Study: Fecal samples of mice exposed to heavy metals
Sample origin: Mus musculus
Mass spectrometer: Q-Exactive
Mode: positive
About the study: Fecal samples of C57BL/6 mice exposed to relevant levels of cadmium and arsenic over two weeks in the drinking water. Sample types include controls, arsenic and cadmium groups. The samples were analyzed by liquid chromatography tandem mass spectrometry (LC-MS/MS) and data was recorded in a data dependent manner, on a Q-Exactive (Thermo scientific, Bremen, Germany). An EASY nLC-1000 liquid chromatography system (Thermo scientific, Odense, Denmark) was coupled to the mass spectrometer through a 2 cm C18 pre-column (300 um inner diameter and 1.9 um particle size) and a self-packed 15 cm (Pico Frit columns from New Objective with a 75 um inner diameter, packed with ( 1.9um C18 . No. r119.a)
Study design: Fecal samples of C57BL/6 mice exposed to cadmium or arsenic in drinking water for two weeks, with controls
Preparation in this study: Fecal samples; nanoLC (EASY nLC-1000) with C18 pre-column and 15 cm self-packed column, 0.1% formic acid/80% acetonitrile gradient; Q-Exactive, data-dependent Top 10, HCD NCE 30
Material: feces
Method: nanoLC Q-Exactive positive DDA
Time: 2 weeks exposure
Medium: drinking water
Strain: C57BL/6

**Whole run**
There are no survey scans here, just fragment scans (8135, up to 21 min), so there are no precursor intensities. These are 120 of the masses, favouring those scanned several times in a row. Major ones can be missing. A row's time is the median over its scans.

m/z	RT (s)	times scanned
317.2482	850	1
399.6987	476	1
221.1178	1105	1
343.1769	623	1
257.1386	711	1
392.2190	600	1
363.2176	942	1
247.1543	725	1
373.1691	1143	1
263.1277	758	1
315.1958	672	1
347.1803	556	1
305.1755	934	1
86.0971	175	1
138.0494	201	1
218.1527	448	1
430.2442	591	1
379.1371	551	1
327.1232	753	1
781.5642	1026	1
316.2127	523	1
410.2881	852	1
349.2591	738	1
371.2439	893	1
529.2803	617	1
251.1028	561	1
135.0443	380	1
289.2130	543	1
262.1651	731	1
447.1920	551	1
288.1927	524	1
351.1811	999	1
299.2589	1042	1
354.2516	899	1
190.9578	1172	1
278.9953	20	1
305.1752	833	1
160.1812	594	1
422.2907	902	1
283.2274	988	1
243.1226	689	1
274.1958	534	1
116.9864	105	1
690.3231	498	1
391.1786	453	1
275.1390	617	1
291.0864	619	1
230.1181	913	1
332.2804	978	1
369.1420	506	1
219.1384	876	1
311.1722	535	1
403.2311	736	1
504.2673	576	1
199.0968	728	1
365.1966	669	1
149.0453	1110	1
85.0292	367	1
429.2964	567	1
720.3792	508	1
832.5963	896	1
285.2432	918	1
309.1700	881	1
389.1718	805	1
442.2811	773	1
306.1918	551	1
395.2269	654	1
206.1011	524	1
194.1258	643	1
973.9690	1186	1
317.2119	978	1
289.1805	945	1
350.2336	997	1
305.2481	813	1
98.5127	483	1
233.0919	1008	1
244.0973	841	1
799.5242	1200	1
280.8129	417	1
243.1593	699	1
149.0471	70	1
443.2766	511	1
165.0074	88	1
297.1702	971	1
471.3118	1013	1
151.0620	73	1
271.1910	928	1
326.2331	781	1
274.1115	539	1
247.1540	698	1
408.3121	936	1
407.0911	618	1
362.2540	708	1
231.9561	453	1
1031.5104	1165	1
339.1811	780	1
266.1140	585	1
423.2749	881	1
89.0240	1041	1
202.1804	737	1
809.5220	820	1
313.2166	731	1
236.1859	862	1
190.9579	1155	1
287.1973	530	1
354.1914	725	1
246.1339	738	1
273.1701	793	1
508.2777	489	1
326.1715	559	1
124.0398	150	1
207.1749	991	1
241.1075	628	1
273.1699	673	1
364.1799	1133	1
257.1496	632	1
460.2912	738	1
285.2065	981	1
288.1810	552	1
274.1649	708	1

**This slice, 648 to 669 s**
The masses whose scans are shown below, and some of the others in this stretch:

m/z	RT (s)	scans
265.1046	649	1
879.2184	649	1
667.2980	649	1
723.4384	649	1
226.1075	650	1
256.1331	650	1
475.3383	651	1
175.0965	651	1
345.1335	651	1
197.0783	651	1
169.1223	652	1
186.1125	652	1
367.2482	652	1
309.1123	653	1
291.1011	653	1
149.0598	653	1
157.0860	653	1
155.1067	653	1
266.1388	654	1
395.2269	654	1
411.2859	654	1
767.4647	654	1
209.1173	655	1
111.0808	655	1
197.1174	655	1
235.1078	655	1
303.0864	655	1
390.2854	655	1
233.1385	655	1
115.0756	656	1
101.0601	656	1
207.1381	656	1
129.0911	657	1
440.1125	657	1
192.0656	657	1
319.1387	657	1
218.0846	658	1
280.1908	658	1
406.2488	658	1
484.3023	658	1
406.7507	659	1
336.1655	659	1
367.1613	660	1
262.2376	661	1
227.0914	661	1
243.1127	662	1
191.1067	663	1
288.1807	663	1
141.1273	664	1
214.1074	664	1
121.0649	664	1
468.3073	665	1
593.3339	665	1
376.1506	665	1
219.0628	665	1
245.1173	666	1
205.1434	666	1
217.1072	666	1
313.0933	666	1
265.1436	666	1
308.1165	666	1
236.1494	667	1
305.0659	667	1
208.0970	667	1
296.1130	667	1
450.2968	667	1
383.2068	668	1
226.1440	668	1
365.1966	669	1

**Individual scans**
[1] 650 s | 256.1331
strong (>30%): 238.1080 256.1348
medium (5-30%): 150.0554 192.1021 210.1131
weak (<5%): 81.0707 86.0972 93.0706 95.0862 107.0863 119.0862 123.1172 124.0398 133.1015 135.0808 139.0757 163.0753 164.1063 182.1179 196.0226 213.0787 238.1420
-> Low-mass fragments fit 119.0862 C9H11+, 107.0863 C8H11+, 95.0862 C7H11+, 93.0706 C7H9+, 86.0972 C5H12N+, 81.0707 C6H9+. No confident formula. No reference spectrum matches.

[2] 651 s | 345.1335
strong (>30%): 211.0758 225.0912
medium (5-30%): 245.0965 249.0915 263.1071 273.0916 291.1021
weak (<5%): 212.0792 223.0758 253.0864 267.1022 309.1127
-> Likely formula C19H20O6 ([M+H]+, ion C19H21O6+).
Chance of each structure for C19H20O6 [M+H]+:
- carpinontriol B, O=C1CCc2ccc(O)c(c2)-c2cc(ccc2O)CC(O)C(O)C1O 13%
- Carpinontriol A, O=C1CC(O)C(O)Cc2ccc(O)c(c2)-c2cc(ccc2O)CC1O 11%
- O=C1CC(O)Cc2ccc(O)c(c2)-c2cc(ccc2O)CC(O)C1O 4%
- something else 72%
Peak assignments:
- 211.0758 C14H11O2+ loss of C5H10O4
- 225.0912 C15H13O2+ loss of C4H8O4
- 245.0965 C18H13O+
- 249.0915 C17H13O2+
- 253.0864 C16H13O3+ loss of C3H8O3
- 263.1071 C18H15O2+
- 273.0916 C19H13O2+
- 291.1021 C19H15O3+ loss of 3 H2O

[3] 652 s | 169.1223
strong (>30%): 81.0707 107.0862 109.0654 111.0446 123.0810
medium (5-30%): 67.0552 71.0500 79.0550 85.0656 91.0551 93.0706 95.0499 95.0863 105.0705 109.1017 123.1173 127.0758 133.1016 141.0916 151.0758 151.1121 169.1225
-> Composition C10H17O2+; not identified further.
Peak assignments:
- 67.0552 C5H7+ loss of C5H10O2
- 71.0500 C4H7O+ loss of C6H10O
- 79.0550 C6H7+ loss of C4H10O2
- 81.0707 C6H9+ loss of C4H8O2
- 85.0656 C5H9O+ loss of C5H8O
- 91.0551 C7H7+
- 93.0706 C7H9+ loss of C3H8O2
- 95.0499 C6H7O+ loss of C4H10O
- 95.0863 C7H11+ loss of C3H6O2
- 105.0705 C8H9+
- 107.0862 C8H11+ loss of C2H6O2
- 109.0654 C7H9O+ loss of C3H8O
- 109.1017 C8H13+ loss of C2H4O2
- 111.0446 C6H7O2+ loss of C4H10
- 123.0810 C8H11O+ loss of C2H6O
- 123.1173 C9H15+ loss of CH2O2
- 127.0758 C7H11O2+ loss of C3H6
- 133.1016 C10H13+ loss of 2 H2O
- 141.0916 C8H13O2+ loss of C2H4
- 151.1121 C10H15O+ loss of H2O
- 169.1225 precursor

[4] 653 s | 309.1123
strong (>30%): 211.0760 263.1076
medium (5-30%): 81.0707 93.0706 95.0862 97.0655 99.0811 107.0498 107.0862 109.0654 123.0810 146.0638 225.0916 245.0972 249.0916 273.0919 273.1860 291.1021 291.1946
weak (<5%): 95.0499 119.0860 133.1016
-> Comes out with scan 2, and the two masses fit one molecule, C19H20O6, as [M+H]+ there and [M+H-2H2O]+ here. That would make the ion C19H17O4+.
Chance of each structure for C19H16O4 [M+H]+:
- O=C1C=Cc2ccc(O)c(c2)-c2cc(ccc2O)CCC(=O)C1 (in silico) 7%
- O=C1C=CC(=O)Cc2ccc(O)c(c2)-c2cc(ccc2O)CC1 (in silico) 4%
- something else 89%
Peak assignments:
- 81.0707 C6H9+
- 93.0706 C7H9+
- 95.0499 C6H7O+
- 95.0862 C7H11+
- 97.0655 C6H9O+
- 107.0498 C7H7O+
- 107.0862 C8H11+
- 109.0654 C7H9O+
- 119.0860 C9H11+ loss of C10H6O4
- 123.0810 C8H11O+ loss of C11H6O3
- 211.0760 C14H11O2+ loss of C5H6O2
- 225.0916 C15H13O2+ loss of C4H4O2
- 245.0972 C18H13O+ loss of CH2O2 + H2O
- 249.0916 C17H13O2+ loss of C2H4O2
- 263.1076 C18H15O2+ loss of CH2O2
- 273.0919 C19H13O2+ loss of 2 H2O
- 291.1021 C19H15O3+ loss of H2O

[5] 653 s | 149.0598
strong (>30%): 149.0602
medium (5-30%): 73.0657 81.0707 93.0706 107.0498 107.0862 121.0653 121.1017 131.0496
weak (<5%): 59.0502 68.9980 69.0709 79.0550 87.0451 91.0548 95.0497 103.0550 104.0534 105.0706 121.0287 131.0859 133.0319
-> Composition C9H9O2+; not identified further.
Peak assignments:
- 68.9980 C3HO2+ loss of C6H8
- 79.0550 C6H7+ loss of C3H2O2
- 91.0548 C7H7+ loss of C2H2O2
- 93.0706 C7H9+ loss of C2O2
- 95.0497 C6H7O+ loss of C3H2O
- 103.0550 C8H7+ loss of CH2O2
- 105.0706 C8H9+ loss of CO2
- 107.0498 C7H7O+ loss of C2H2O
- 121.0287 C7H5O2+ loss of C2H4
- 121.0653 C8H9O+ loss of CO
- 131.0496 C9H7O+ loss of H2O
- 149.0602 precursor

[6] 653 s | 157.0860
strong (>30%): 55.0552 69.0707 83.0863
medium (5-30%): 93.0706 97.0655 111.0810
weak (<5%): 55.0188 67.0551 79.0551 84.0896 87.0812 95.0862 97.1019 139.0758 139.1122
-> Composition C8H13O3+; not identified further. Possibly formed in the source.
Peak assignments:
- 55.0188 C3H3O+ loss of C5H10O2
- 55.0552 C4H7+ loss of C4H6O3
- 69.0707 C5H9+ loss of C3H4O3
- 83.0863 C6H11+ loss of C2H2O3
- 93.0706 C7H9+ loss of CH2O2 + H2O
- 97.0655 C6H9O+ loss of C2H4O2
- 111.0810 C7H11O+ loss of CH2O2

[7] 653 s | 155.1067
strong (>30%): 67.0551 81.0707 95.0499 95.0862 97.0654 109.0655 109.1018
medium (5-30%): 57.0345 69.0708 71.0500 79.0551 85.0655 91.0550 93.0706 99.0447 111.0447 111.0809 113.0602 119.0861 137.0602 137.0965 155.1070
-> Composition C9H15O2+; not identified further.
Peak assignments:
- 57.0345 C3H5O+ loss of C6H10O
- 67.0551 C5H7+ loss of C4H8O2
- 69.0708 C5H9+ loss of C4H6O2
- 71.0500 C4H7O+ loss of C5H8O
- 79.0551 C6H7+ loss of C3H8O2
- 81.0707 C6H9+ loss of C3H6O2
- 85.0655 C5H9O+ loss of C4H6O
- 91.0550 C7H7+
- 93.0706 C7H9+ loss of C2H6O2
- 95.0499 C6H7O+ loss of C3H8O
- 95.0862 C7H11+ loss of C2H4O2
- 97.0654 C6H9O+ loss of C3H6O
- 99.0447 C5H7O2+ loss of C4H8
- 109.0655 C7H9O+ loss of C2H6O
- 109.1018 C8H13+ loss of CH2O2
- 111.0447 C6H7O2+ loss of C3H8
- 111.0809 C7H11O+ loss of C2H4O
- 113.0602 C6H9O2+ loss of C3H6
- 119.0861 C9H11+ loss of 2 H2O
- 137.0965 C9H13O+ loss of H2O
- 155.1070 precursor

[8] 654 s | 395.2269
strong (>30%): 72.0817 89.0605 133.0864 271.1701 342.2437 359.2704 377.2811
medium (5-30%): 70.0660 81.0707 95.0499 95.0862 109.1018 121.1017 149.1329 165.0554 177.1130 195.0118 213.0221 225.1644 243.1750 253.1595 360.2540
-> Low-mass fragments fit 149.1329 C11H17+, 121.1017 C9H13+, 109.1018 C8H13+, 95.0862 C7H11+, 95.0499 C6H7O+, 89.0605 C4H9O2+, 81.0707 C6H9+, 72.0817 C4H10N+, 70.0660 C4H8N+. No confident formula. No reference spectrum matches.

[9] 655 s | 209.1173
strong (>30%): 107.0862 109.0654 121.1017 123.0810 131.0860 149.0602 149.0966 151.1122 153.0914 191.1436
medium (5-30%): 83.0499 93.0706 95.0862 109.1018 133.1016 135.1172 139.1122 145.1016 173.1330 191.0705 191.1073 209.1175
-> Composition C12H17O3+; not identified further.
Peak assignments:
- 83.0499 C5H7O+ loss of C7H10O2
- 93.0706 C7H9+ loss of C5H8O3
- 95.0862 C7H11+ loss of C5H6O3
- 107.0862 C8H11+ loss of C4H6O3
- 109.0654 C7H9O+ loss of C5H8O2
- 109.1018 C8H13+ loss of C4H4O3
- 121.1017 C9H13+ loss of C3H4O3
- 123.0810 C8H11O+ loss of C4H6O2
- 131.0860 C10H11+ loss of C2H6O3
- 133.1016 C10H13+ loss of C2H4O3
- 135.1172 C10H15+ loss of C2H2O3
- 139.1122 C9H15O+ loss of C3H2O2
- 145.1016 C11H13+ loss of CH2O2 + H2O
- 149.0602 C9H9O2+ loss of C3H8O
- 149.0966 C10H13O+ loss of C2H4O2
- 151.1122 C10H15O+ loss of C2H2O2
- 153.0914 C9H13O2+ loss of C3H4O
- 191.1073 C12H15O2+ loss of H2O
- 209.1175 precursor

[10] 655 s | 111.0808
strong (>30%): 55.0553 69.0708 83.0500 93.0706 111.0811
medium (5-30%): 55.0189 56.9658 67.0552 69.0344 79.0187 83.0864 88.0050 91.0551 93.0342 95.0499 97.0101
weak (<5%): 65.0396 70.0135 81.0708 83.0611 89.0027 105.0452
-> Composition C7H11O+; not identified further. Possibly formed in the source.
Peak assignments:
- 55.0189 C3H3O+ loss of C4H8
- 55.0553 C4H7+ loss of C3H4O
- 65.0396 C5H5+ loss of C2H6O
- 67.0552 C5H7+ loss of C2H4O
- 69.0344 C4H5O+ loss of C3H6
- 69.0708 C5H9+ loss of C2H2O
- 81.0708 C6H9+ loss of CH2O
- 83.0500 C5H7O+ loss of C2H4
- 83.0864 C6H11+ loss of CO
- 93.0706 C7H9+ loss of H2O
- 95.0499 C6H7O+ loss of CH4
- 111.0811 precursor

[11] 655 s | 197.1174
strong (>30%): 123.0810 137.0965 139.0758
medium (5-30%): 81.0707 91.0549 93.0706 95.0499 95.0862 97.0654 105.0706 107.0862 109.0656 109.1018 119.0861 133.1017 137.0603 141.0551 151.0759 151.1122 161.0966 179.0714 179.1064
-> Composition C11H17O3+; not identified further.
Peak assignments:
- 81.0707 C6H9+ loss of C5H8O3
- 91.0549 C7H7+ loss of C4H10O3
- 93.0706 C7H9+ loss of C4H8O3
- 95.0499 C6H7O+ loss of C5H10O2
- 95.0862 C7H11+ loss of C4H6O3
- 97.0654 C6H9O+ loss of C5H8O2
- 105.0706 C8H9+ loss of C3H8O3
- 107.0862 C8H11+ loss of C3H6O3
- 109.0656 C7H9O+ loss of C4H8O2
- 109.1018 C8H13+ loss of C3H4O3
- 119.0861 C9H11+ loss of C2H6O3
- 123.0810 C8H11O+ loss of C3H6O2
- 133.1017 C10H13+ loss of CH2O2 + H2O
- 137.0603 C8H9O2+ loss of C3H8O
- 137.0965 C9H13O+ loss of C2H4O2
- 139.0758 C8H11O2+ loss of C3H6O
- 141.0551 C7H9O3+ loss of C4H8
- 151.0759 C9H11O2+ loss of C2H6O
- 151.1122 C10H15O+ loss of CH2O2
- 161.0966 C11H13O+ loss of 2 H2O

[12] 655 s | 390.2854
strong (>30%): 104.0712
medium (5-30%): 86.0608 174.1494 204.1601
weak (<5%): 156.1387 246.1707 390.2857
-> Best ion formula, uncertain: C20H40NO6+. This ion alone may not settle the call.
Peak assignments:
- 86.0608 C4H8NO+
- 104.0712 C4H10NO2+
- 174.1494 C9H20NO2+
- 204.1601 C10H22NO3+ loss of C10H18O3
- 390.2857 precursor

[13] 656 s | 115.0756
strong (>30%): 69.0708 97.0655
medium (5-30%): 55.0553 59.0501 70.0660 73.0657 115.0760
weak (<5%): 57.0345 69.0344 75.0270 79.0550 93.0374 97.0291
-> Likely formula C6H10O2 ([M+H]+, ion C6H11O2+).
Peak assignments:
- 55.0553 C4H7+ loss of C2H4O2
- 57.0345 C3H5O+ loss of C3H6O
- 59.0501 C3H7O+ loss of C3H4O
- 69.0708 C5H9+ loss of CH2O2
- 73.0657 C4H9O+ loss of C2H2O
- 97.0655 C6H9O+ loss of H2O
- 115.0760 precursor

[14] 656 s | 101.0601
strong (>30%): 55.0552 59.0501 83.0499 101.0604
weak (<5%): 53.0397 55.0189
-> Likely formula C5H8O2 ([M+H]+, ion C5H9O2+).
Chance of each structure for C5H8O2 [M+H]+:
- 5-valerolactone, O=C1CCCCO1 47%
- pent-2-enoic acid, CCC=CC(=O)O 9%
- 4-ethyloxetan-2-one, CCC1CC(=O)O1 5%
- something else 39%
Peak assignments:
- 55.0552 C4H7+ loss of CH2O2
- 59.0501 C3H7O+ loss of C2H2O
- 83.0499 C5H7O+ loss of H2O
- 101.0604 precursor

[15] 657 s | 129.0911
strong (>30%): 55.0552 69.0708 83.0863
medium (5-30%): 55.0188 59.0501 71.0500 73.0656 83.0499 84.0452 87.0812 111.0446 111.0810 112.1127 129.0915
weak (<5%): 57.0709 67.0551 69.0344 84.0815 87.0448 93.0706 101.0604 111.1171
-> Likely formula C7H12O2 ([M+H]+, ion C7H13O2+).
Peak assignments:
- 55.0188 C3H3O+ loss of C4H10O
- 55.0552 C4H7+ loss of C3H6O2
- 59.0501 C3H7O+ loss of C4H6O
- 69.0708 C5H9+ loss of C2H4O2
- 71.0500 C4H7O+ loss of C3H6O
- 73.0656 C4H9O+ loss of C3H4O
- 83.0499 C5H7O+ loss of C2H6O
- 83.0863 C6H11+ loss of CH2O2
- 87.0812 C5H11O+ loss of C2H2O
- 93.0706 C7H9+ loss of 2 H2O
- 101.0604 C5H9O2+ loss of C2H4
- 111.0810 C7H11O+ loss of H2O
- 129.0915 precursor

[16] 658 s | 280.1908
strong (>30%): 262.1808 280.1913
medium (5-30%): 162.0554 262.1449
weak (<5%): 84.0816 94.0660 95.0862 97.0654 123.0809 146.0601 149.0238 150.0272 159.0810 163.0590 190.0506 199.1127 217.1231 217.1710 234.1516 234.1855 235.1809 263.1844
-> Best ion formula, uncertain: C16H26NO3+.

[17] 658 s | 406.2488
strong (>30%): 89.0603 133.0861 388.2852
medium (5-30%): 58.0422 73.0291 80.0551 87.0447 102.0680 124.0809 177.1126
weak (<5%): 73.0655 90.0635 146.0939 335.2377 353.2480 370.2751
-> Low-mass fragments fit 89.0603 C4H9O2+, 87.0447 C4H7O2+, 73.0291 C3H5O2+. No confident formula. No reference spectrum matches.

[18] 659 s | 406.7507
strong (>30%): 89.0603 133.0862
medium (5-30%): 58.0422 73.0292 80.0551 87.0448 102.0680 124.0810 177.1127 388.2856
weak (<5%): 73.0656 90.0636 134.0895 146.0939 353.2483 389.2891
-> Low-mass fragments fit 89.0603 C4H9O2+, 87.0448 C4H7O2+, 73.0292 C3H5O2+. No confident formula. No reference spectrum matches.

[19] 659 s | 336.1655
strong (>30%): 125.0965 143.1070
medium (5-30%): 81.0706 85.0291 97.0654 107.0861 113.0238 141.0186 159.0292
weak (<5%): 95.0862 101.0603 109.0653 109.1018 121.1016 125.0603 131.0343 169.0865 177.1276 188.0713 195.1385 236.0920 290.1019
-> Likely formula C14H22O8 ([M+NH4]+, ion C14H26NO8+).
Peak assignments:
- 81.0706 C6H9+
- 85.0291 C4H5O2+
- 97.0654 C6H9O+
- 107.0861 C8H11+
- 113.0238 C5H5O3+
- 125.0965 C8H13O+
- 141.0186 C6H5O4+
- 143.1070 C8H15O2+ loss of C6H11NO6
- 159.0292 C6H7O5+ loss of C8H19NO3
- 195.1385 C12H19O2+ loss of C2H7NO6

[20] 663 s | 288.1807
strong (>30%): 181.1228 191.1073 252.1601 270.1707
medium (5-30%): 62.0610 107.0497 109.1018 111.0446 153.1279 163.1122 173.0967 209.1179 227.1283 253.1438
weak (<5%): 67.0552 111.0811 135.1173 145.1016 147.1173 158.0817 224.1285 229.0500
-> Likely formula C14H25NO5 ([M+H]+, ion C14H26NO5+).
Chance of each structure for C14H25NO5 [M+H]+:
- O=C(O)CCCCCCCC(=O)CCC(=O)NCCO 31%
- something else 69%
Peak assignments:
- 62.0610 C2H8NO+
- 107.0497 C7H7O+
- 109.1018 C8H13+ loss of C6H13NO5
- 111.0446 C6H7O2+ loss of C8H19NO3
- 111.0811 C7H11O+ loss of C7H15NO4
- 147.1173 C11H15+
- 153.1279 C10H17O+ loss of C4H9NO4
- 158.0817 C7H12NO3+ loss of C7H14O2
- 163.1122 C11H15O+
- 173.0967 C12H13O+
- 181.1228 C11H17O2+ loss of C3H9NO3
- 191.1073 C12H15O2+
- 209.1179 C12H17O3+
- 227.1283 C12H19O4+ loss of C2H7NO
- 252.1601 C14H22NO3+ loss of 2 H2O
- 253.1438 C14H21O4+ loss of H2O + NH3
- 270.1707 C14H24NO4+ loss of H2O

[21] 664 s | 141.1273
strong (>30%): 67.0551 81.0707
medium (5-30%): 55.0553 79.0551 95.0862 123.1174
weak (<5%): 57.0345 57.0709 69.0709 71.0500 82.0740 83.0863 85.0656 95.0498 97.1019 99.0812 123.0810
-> Composition C9H17O+; not identified further. Likely class: Organooxygen compounds.
Peak assignments:
- 55.0553 C4H7+ loss of C5H10O
- 67.0551 C5H7+ loss of C4H10O
- 79.0551 C6H7+
- 81.0707 C6H9+ loss of C3H8O
- 85.0656 C5H9O+ loss of C4H8
- 95.0862 C7H11+ loss of C2H6O
- 123.1174 C9H15+ loss of H2O

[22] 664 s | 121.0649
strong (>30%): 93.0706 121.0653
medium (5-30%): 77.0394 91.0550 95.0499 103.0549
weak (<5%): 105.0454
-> Composition C8H9O+; not identified further.
Peak assignments:
- 77.0394 C6H5+ loss of C2H4O
- 91.0550 C7H7+ loss of CH2O
- 93.0706 C7H9+ loss of CO
- 95.0499 C6H7O+ loss of C2H2
- 103.0549 C8H7+ loss of H2O
- 121.0653 precursor

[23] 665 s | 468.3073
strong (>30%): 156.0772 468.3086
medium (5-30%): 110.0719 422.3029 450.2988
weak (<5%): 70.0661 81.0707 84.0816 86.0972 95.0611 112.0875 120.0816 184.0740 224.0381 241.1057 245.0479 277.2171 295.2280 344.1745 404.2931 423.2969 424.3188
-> Likely formula C24H41N3O6 ([M+H]+, ion C24H42N3O6+).
Peak assignments:
- 84.0816 C5H10N+
- 95.0611 C5H7N2+
- 110.0719 C5H8N3+
- 112.0875 C5H10N3+
- 156.0772 C6H10N3O2+
- 277.2171 C18H29O2+ loss of C6H13N3O4
- 295.2280 C18H31O3+ loss of C6H11N3O3
- 422.3029 C23H40N3O4+ loss of CH2O2
- 424.3188 C23H42N3O4+ loss of CO2
- 450.2988 C24H40N3O5+ loss of H2O
- 468.3086 precursor

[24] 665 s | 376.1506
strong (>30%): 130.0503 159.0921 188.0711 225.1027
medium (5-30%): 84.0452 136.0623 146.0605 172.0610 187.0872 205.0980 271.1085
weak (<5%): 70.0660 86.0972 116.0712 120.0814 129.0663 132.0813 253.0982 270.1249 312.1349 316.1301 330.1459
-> Likely formula C18H21N3O6 ([M+H]+, ion C18H22N3O6+).
Chance of each structure for C18H21N3O6 [M+H]+:
- CC(=O)NC(CCC(=O)NC(Cc1c[nH]c2ccccc12)C(=O)O)C(=O)O (in silico) 22%
- something else 78%
Peak assignments:
- 84.0452 C4H6NO+
- 129.0663 C5H9N2O2+
- 130.0503 C5H8NO3+
- 146.0605 C9H8NO+
- 159.0921 C10H11N2+
- 172.0610 C7H10NO4+
- 187.0872 C11H11N2O+ loss of C7H11NO5
- 188.0711 C11H10NO2+ loss of C7H12N2O4
- 205.0980 C11H13N2O2+ loss of C7H9NO4
- 225.1027 C14H13N2O+ loss of C4H9NO5
- 271.1085 C15H15N2O3+ loss of C3H7NO3
- 316.1301 C16H18N3O4+ loss of C2H4O2

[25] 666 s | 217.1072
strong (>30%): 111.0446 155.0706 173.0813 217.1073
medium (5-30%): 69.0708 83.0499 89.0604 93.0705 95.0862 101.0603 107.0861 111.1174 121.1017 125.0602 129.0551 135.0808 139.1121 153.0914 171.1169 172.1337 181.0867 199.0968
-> Composition C10H17O5+; not identified further.
Peak assignments:
- 69.0708 C5H9+ loss of C5H8O5
- 83.0499 C5H7O+ loss of C5H10O4
- 89.0604 C4H9O2+ loss of C6H8O3
- 93.0705 C7H9+ loss of C3H8O5
- 95.0862 C7H11+ loss of C3H6O5
- 101.0603 C5H9O2+ loss of C5H8O3
- 107.0861 C8H11+ loss of C2H6O5
- 111.0446 C6H7O2+ loss of C4H10O3
- 111.1174 C8H15+ loss of C2H2O5
- 121.1017 C9H13+ loss of CH4O5
- 125.0602 C7H9O2+ loss of C3H8O3
- 129.0551 C6H9O3+ loss of C4H8O2
- 135.0808 C9H11O+
- 139.1121 C9H15O+ loss of CH2O4
- 153.0914 C9H13O2+ loss of CH2O2 + H2O
- 155.0706 C8H11O3+ loss of C2H6O2
- 173.0813 C8H13O4+ loss of C2H4O
- 181.0867 C10H13O3+ loss of 2 H2O
- 199.0968 C10H15O4+ loss of H2O
- 217.1073 precursor

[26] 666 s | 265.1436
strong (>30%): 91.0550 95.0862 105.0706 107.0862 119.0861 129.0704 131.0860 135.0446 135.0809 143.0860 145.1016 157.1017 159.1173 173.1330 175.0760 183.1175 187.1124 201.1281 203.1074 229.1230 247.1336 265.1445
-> C15H22O5, [M+H-H2O]+: C=C1C(=O)OC2C1CCC(C)C(CCC(=O)O)C2(C)O or an isomer (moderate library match). Compound class: Lipids and lipid-like molecules > Prenol lipids.
Peak assignments:
- 91.0550 C7H7+ loss of C8H14O4
- 95.0862 C7H11+ loss of C8H10O4
- 105.0706 C8H9+ loss of C7H12O4
- 107.0862 C8H11+ loss of C7H10O4
- 119.0861 C9H11+ loss of C6H10O4
- 129.0704 C10H9+ loss of C5H12O4
- 131.0860 C10H11+ loss of C5H10O4
- 143.0860 C11H11+ loss of C4H10O4
- 145.1016 C11H13+ loss of C4H8O4
- 157.1017 C12H13+ loss of C3H8O4
- 159.1173 C12H15+ loss of C3H6O4
- 173.1330 C13H17+ loss of C2H4O4
- 183.1175 C14H15+
- 187.1124 C13H15O+ loss of C2H6O3
- 201.1281 C14H17O+ loss of CH2O2 + H2O
- 229.1230 C15H17O2+ loss of 2 H2O
- 247.1336 C15H19O3+ loss of H2O
- 265.1445 precursor

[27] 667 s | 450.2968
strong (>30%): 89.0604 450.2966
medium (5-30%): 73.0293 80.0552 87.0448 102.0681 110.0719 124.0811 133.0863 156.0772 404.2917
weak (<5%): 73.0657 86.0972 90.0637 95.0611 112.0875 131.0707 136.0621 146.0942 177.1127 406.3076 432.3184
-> Composition C24H40N3O5+; not identified further. This ion alone may not settle the call.
Peak assignments:
- 73.0293 C3H5O2+
- 87.0448 C4H7O2+
- 110.0719 C5H8N3+
- 112.0875 C5H10N3+
- 156.0772 C6H10N3O2+
- 404.2917 C23H38N3O3+ loss of CH2O2
- 406.3076 C23H40N3O3+ loss of CO2
- 450.2966 precursor

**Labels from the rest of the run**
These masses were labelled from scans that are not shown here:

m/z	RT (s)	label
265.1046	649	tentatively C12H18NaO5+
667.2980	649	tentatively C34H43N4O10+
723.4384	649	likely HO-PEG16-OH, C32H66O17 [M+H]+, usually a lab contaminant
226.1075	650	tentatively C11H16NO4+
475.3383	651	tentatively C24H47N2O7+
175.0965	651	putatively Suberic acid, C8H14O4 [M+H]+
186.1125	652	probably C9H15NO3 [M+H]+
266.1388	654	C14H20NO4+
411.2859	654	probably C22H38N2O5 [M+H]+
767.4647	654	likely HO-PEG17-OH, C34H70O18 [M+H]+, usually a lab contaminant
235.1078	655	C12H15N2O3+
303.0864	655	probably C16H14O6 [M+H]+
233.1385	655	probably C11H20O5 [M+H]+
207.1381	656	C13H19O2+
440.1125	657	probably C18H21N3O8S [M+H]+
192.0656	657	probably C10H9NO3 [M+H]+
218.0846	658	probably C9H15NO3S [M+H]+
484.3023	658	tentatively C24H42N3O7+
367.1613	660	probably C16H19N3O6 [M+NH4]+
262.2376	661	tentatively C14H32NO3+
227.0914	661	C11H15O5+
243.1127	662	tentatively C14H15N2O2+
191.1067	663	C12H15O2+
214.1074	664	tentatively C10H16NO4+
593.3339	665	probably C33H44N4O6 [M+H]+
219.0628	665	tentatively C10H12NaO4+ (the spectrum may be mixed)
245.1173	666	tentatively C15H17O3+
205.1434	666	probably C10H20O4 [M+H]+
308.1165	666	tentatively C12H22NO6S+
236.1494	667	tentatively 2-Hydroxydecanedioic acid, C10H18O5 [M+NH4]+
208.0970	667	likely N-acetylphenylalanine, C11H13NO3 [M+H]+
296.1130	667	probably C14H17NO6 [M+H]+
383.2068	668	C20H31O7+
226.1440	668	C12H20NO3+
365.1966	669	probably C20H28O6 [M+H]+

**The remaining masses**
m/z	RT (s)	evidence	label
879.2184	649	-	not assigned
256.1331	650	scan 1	not assigned
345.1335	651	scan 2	probably C19H20O6 [M+H]+
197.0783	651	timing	probably [M+Na]+ of the molecule that gives 175.0965 (putatively Suberic acid)
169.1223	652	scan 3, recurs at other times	C10H17O2+ (perhaps background, or a peak's tail)
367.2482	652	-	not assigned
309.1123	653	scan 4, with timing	probably [M+H-2H2O]+ of the molecule that gives 345.1335 (C19H20O6)
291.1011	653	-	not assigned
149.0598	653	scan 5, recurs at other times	C9H9O2+ (perhaps background, or a peak's tail)
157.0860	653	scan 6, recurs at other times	C8H13O3+ (perhaps background, or a peak's tail)
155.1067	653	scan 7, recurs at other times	C9H15O2+ (perhaps background, or a peak's tail)
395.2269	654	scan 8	not assigned
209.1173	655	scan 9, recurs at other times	C12H17O3+ (perhaps background, or a peak's tail)
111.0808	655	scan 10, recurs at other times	C7H11O+ (perhaps background, or a peak's tail)
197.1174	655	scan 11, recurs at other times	C11H17O3+ (perhaps background, or a peak's tail)
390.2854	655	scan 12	tentatively C20H40NO6+
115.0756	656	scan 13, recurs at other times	probably C6H10O2 [M+H]+ (perhaps background, or a peak's tail)
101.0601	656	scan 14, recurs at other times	probably C5H8O2 [M+H]+ (perhaps background, or a peak's tail)
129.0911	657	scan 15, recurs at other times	probably C7H12O2 [M+H]+ (perhaps background, or a peak's tail)
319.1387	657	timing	probably [M+H]+ of the molecule that gives 336.1655 (C14H22O8)
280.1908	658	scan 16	tentatively C16H26NO3+
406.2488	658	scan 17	not assigned
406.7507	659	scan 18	not assigned
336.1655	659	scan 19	probably C14H22O8 [M+NH4]+
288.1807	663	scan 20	probably C14H25NO5 [M+H]+
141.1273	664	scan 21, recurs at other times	C9H17O+ (perhaps background, or a peak's tail)
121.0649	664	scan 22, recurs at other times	C8H9O+ (perhaps background, or a peak's tail)
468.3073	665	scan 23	probably C24H41N3O6 [M+H]+
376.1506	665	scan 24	probably C18H21N3O6 [M+H]+
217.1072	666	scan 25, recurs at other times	C10H17O5+ (perhaps background, or a peak's tail)
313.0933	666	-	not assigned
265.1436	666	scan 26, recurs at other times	tentatively C=C1C(=O)OC2C1CCC(C)C(CCC(=O)O)C2(C)O or an isomer, C15H22O5 [M+H-H2O]+ (perhaps background, or a peak's tail)
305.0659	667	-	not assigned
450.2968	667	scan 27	probably C24H40N3O5+

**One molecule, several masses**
- At 651 s, 2 masses probably come from one molecule, putatively Suberic acid (C8H14O4): 175.0965 [M+H]+ and 197.0783 [M+Na]+.
- At 651 s, 2 masses probably come from one molecule, C19H20O6: 345.1335 [M+H]+ and 309.1123 [M+H-2H2O]+.
- At 659 s, 2 masses probably come from one molecule, C14H22O8: 336.1655 [M+NH4]+ and 319.1387 [M+H]+.